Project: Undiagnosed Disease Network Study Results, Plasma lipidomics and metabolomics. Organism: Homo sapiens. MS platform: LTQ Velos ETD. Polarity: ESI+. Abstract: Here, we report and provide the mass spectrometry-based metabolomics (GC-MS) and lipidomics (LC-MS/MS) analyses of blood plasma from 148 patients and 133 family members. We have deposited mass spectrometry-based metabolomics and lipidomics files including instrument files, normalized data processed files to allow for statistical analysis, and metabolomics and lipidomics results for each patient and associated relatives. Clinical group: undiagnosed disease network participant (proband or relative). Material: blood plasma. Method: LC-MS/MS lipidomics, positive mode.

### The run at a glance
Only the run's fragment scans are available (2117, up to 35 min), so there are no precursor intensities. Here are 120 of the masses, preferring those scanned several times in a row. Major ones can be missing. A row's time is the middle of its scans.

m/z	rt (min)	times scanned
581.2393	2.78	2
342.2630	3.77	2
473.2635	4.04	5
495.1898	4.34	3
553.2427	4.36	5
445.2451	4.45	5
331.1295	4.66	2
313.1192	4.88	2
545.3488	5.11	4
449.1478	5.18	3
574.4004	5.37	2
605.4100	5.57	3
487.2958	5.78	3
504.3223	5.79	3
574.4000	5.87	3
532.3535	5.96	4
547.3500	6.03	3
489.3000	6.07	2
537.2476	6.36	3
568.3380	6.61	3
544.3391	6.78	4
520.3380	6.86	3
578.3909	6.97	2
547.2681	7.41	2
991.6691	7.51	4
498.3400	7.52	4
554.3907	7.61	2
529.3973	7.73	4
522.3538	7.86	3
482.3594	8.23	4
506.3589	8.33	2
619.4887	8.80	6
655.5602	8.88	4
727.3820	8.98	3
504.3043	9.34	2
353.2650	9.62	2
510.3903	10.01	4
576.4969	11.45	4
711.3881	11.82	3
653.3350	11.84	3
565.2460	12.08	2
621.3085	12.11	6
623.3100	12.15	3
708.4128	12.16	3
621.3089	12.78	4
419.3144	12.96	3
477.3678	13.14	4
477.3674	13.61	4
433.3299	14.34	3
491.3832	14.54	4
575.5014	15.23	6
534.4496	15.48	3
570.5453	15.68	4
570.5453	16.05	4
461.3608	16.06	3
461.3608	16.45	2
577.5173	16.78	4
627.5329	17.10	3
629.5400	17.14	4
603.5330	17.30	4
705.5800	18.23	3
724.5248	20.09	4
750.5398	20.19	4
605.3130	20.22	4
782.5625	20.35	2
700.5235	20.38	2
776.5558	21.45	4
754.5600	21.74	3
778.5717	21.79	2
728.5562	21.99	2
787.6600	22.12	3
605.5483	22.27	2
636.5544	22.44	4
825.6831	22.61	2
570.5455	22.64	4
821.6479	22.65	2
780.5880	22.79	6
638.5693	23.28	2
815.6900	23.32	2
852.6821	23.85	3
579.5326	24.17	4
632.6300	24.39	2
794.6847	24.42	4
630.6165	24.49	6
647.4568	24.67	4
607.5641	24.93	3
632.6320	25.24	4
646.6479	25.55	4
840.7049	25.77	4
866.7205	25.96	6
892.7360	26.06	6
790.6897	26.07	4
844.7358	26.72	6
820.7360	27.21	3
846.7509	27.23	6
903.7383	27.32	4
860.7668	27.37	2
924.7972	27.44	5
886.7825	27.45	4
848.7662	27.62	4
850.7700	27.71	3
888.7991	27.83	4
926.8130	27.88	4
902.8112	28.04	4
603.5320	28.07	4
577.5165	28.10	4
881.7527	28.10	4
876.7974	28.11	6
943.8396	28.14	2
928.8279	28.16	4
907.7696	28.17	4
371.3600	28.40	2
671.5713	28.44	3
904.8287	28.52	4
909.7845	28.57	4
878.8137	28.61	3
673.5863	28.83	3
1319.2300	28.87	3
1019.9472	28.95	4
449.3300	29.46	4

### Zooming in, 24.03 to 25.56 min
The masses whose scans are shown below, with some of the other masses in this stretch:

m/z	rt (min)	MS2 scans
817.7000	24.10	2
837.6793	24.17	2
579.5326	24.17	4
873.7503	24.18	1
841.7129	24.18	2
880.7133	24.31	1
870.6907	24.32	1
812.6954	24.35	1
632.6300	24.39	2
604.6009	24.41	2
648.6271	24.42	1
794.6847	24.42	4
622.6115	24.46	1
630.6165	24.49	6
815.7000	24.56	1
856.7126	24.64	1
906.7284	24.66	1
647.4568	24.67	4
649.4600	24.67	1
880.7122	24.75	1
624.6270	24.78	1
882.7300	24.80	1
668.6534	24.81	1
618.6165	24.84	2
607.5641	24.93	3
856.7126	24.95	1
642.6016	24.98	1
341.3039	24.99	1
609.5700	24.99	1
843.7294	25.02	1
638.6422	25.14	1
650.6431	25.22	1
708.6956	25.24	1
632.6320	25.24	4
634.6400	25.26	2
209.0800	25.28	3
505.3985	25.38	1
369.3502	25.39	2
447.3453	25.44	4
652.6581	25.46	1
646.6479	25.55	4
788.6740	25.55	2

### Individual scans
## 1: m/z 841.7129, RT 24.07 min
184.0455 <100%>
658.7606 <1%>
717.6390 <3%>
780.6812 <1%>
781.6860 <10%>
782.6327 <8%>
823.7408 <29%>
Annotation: Best ion formula, uncertain: C49H98N2O6P+. A better scan would help confirm this.

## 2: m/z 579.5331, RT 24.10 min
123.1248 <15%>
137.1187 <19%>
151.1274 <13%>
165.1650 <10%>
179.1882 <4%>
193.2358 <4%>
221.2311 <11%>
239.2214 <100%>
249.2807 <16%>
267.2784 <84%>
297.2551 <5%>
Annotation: Ion formula C37H71O4+; adduct and structure open. A better scan would help confirm this.

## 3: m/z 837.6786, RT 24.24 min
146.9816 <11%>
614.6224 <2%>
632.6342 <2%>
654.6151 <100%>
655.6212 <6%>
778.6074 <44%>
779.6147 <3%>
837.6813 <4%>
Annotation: Likely the lipid SM 42:1;O2 (C47H95N2O6P, [M+Na]+).
Peak formulas, by exact mass: m/z 146.9816 C2H5NaO4P+; m/z 778.6074 C44H86NNaO6P+; m/z 837.6813 precursor

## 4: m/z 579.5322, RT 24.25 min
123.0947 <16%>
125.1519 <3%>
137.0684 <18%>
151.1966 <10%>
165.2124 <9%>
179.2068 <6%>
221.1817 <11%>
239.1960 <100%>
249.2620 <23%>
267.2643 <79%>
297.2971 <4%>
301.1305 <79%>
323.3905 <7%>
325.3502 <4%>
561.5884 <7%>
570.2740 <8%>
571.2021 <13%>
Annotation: Ion formula C37H71O4+; adduct and structure open. A better scan would help confirm this.

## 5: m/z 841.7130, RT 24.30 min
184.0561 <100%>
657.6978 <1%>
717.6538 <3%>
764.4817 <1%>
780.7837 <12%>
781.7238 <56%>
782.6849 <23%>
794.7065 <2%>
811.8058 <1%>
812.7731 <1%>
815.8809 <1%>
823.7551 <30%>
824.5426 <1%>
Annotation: Best ion formula, uncertain: C49H98N2O6P+. A better scan would help confirm this. Much of the strong signal is not assigned to this ion.

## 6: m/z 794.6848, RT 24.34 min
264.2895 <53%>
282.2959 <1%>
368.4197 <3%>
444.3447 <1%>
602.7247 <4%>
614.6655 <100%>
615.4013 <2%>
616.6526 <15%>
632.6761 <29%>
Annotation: Best ion formula, uncertain: C48H92NO7+. A better scan would help confirm this.

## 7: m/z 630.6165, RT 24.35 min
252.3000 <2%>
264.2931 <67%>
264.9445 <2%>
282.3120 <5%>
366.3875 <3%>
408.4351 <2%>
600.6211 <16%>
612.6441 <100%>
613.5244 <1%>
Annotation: Ion formula C42H80NO2+; adduct and structure open. A better scan would help confirm this. Much of the strong signal is not assigned to this ion.

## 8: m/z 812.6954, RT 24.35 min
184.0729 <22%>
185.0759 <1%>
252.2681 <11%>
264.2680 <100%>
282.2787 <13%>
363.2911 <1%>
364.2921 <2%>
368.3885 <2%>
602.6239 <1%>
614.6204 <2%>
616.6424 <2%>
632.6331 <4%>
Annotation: Level 3: HexCer 18:1;O2/24:0 | C48H93NO8 | [M+H]+.
Peak formulas, by exact mass: m/z 252.2681 C17H34N+; m/z 264.2680 C18H34N+; m/z 282.2787 C18H36NO+; m/z 632.6331 C42H82NO2+

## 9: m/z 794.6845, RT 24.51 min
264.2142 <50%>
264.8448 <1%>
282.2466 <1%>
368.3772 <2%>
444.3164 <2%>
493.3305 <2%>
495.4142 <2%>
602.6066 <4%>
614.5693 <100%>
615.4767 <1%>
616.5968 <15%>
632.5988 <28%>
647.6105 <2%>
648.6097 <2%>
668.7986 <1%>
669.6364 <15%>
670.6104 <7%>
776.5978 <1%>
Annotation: Likely formula C48H93NO8 ([M+H-H2O]+, ion C48H92NO7+). Class: Sphingolipids. A better scan would help confirm this.
Peak formulas, by exact mass: m/z 614.5693 C37H76NO5+; m/z 669.6364 C42H85O5+

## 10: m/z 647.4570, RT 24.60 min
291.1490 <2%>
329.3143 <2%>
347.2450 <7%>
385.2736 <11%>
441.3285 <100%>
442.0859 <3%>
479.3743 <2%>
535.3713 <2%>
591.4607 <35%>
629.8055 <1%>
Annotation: Tentatively Irgafos 168, CC(C)(C)c1ccc(OP(Oc2ccc(C(C)(C)C)cc2C(C)(C)C)Oc2ccc(C(C)(C)C)cc2C(C)(C)C)c(C(C)(C)C)c1 (C42H63O3P, [M+H]+). A better scan would help confirm this.
Chance of each structure for C42H63O3P [M+H]+: Irgafos 168, CC(C)(C)c1ccc(OP(Oc2ccc(C(C)(C)C)cc2C(C)(C)C)Oc2ccc(C(C)(C)C)cc2C(C)(C)C)c(C(C)(C)C)c1, p=0.56; other, p=0.44

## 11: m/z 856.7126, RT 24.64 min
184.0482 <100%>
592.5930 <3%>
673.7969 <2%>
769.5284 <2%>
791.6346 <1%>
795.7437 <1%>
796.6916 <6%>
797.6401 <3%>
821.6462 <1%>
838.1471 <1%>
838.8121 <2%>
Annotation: Best ion formula, uncertain: C50H99NO7P+. A better scan would help confirm this.
Peak formulas, by exact mass: m/z 796.6916 C48H95NO5P+

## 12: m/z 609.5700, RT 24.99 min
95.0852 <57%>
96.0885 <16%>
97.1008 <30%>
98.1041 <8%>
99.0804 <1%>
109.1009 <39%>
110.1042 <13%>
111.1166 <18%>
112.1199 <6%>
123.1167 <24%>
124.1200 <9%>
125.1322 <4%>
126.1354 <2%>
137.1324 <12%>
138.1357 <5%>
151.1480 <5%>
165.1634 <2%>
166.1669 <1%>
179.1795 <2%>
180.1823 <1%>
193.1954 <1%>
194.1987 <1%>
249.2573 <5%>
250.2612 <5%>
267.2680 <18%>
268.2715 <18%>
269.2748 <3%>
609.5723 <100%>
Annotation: Small ions: 151.1480 C11H19+, 137.1324 C10H17+, 125.1322 C9H17+, 123.1167 C9H15+, 111.1166 C8H15+, 109.1009 C8H13+, 97.1008 C7H13+, 95.0852 C7H11+. Formula candidates: C41H73N2O+ 0.34.

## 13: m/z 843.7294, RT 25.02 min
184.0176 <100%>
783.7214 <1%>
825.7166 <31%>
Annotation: Best ion formula, uncertain: C49H100N2O6P+. A better scan would help confirm this.

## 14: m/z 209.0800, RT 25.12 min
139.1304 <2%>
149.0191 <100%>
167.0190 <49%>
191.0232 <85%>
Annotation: Best ion formula, uncertain: C11H13O4+. Much of the strong signal is not assigned to this ion.

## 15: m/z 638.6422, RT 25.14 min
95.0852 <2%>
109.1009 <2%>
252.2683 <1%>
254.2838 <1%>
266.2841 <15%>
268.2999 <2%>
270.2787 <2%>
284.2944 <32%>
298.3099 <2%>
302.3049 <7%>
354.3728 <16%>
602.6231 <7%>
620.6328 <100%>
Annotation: Likely the lipid Cer 41:0;O2 (C41H83NO3, [M+H]+).
Peak formulas, by exact mass: m/z 266.2841 C18H36N+; m/z 284.2944 C18H38NO+; m/z 302.3049 C18H40NO2+; m/z 354.3728 C23H48NO+; m/z 602.6231 C41H80NO+; m/z 620.6328 C41H82NO2+

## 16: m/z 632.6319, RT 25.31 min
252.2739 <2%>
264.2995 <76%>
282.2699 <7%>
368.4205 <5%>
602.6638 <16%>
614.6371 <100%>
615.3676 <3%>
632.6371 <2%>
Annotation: Ion formula C42H82NO2+; adduct and structure open. A better scan would help confirm this. Much of the strong signal is not assigned to this ion.

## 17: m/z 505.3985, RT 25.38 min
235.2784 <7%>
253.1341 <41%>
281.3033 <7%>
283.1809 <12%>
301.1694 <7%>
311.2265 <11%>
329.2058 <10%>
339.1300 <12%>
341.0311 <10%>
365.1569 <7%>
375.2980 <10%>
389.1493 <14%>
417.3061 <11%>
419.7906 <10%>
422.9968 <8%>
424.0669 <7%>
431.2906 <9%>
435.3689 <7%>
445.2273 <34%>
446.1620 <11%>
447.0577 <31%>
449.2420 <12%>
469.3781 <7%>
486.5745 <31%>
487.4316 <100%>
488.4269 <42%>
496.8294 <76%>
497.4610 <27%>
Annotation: Best ion formula, uncertain: C30H53N2O4+. A better scan would help confirm this.

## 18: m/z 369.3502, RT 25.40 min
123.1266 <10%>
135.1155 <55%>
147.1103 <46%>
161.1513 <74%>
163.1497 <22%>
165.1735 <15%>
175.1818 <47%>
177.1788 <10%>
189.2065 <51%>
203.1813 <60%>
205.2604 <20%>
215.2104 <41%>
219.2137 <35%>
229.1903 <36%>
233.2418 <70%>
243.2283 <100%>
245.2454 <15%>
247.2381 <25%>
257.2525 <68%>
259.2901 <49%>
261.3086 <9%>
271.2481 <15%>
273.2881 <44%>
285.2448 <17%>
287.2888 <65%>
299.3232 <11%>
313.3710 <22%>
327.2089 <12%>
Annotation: Ion formula C27H45+; adduct and structure open. A better scan would help confirm this. Much of the strong signal is not assigned to this ion.

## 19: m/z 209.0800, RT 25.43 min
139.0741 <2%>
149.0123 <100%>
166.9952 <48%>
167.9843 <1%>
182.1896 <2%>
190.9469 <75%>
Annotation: Best ion formula, uncertain: C11H13O4+. A better scan would help confirm this. Much of the strong signal is not assigned to this ion.

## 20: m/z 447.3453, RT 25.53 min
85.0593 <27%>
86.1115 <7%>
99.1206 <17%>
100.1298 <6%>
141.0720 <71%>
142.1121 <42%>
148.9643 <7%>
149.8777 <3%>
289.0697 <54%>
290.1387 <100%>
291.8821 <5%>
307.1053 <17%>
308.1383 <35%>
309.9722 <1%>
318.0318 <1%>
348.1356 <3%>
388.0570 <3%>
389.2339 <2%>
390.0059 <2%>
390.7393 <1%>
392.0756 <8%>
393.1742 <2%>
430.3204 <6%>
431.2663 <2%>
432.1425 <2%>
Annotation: Best ion formula, uncertain: C28H47O4+. A better scan would help confirm this. Much of the strong signal is not assigned to this ion.

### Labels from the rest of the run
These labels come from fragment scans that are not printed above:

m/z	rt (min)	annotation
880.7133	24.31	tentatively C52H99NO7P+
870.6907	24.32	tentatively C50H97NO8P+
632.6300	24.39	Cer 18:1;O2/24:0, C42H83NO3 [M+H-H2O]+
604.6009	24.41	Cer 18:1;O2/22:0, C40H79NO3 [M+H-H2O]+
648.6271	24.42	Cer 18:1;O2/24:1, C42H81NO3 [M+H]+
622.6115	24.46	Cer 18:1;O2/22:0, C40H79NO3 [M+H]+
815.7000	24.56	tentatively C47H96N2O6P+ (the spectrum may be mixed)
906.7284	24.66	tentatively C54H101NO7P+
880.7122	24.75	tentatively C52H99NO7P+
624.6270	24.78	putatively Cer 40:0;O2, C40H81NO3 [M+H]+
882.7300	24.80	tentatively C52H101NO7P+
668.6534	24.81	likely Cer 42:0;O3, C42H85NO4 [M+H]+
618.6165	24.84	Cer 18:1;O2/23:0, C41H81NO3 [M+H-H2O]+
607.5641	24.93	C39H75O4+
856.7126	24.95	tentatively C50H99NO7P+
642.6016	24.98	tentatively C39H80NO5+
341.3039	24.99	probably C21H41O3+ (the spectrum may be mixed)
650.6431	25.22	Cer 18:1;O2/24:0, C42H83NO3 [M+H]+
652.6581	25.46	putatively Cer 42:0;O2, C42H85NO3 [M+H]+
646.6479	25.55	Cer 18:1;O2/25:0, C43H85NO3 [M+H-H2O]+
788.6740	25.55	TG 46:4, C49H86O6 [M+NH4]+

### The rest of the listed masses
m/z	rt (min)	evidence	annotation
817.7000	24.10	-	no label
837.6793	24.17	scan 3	likely SM 42:1;O2, C47H95N2O6P [M+Na]+
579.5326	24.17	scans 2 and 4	probably C37H71O4+
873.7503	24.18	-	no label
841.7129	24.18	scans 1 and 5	tentatively C49H98N2O6P+
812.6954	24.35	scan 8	HexCer 18:1;O2/24:0, C48H93NO8 [M+H]+
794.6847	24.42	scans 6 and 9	probably C48H93NO8 [M+H-H2O]+
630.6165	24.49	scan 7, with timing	probably [M+H-H2O]+ of the molecule that gives 648.6271 (Cer 18:1;O2/24:1)
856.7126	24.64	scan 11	tentatively C50H99NO7P+
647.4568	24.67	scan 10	tentatively Irgafos 168, C42H63O3P [M+H]+, usually a lab contaminant
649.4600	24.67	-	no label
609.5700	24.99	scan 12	no label
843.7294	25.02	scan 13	tentatively C49H100N2O6P+
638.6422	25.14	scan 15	likely Cer 41:0;O2, C41H83NO3 [M+H]+
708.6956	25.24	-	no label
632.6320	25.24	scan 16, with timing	probably [M+H-H2O]+ of the molecule that gives 650.6431 (Cer 18:1;O2/24:0)
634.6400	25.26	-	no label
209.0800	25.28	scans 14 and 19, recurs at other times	tentatively C11H13O4+ (the spectrum may be mixed) (perhaps background, or a peak's tail)
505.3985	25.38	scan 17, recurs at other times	tentatively C30H53N2O4+ (perhaps background, or a peak's tail)
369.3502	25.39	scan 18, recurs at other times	probably C27H45+ (the spectrum may be mixed) (perhaps background, or a peak's tail)
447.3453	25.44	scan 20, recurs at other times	tentatively C28H47O4+ (the spectrum may be mixed) (perhaps background, or a peak's tail)

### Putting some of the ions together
- At 24.42 min, 2 masses probably come from one molecule, Cer 18:1;O2/24:1 (C42H81NO3): 648.6271 [M+H]+ and 630.6165 [M+H-H2O]+.
- At 25.22 min, 2 masses probably come from one molecule, Cer 18:1;O2/24:0 (C42H83NO3): 650.6431 [M+H]+ and 632.6320 [M+H-H2O]+.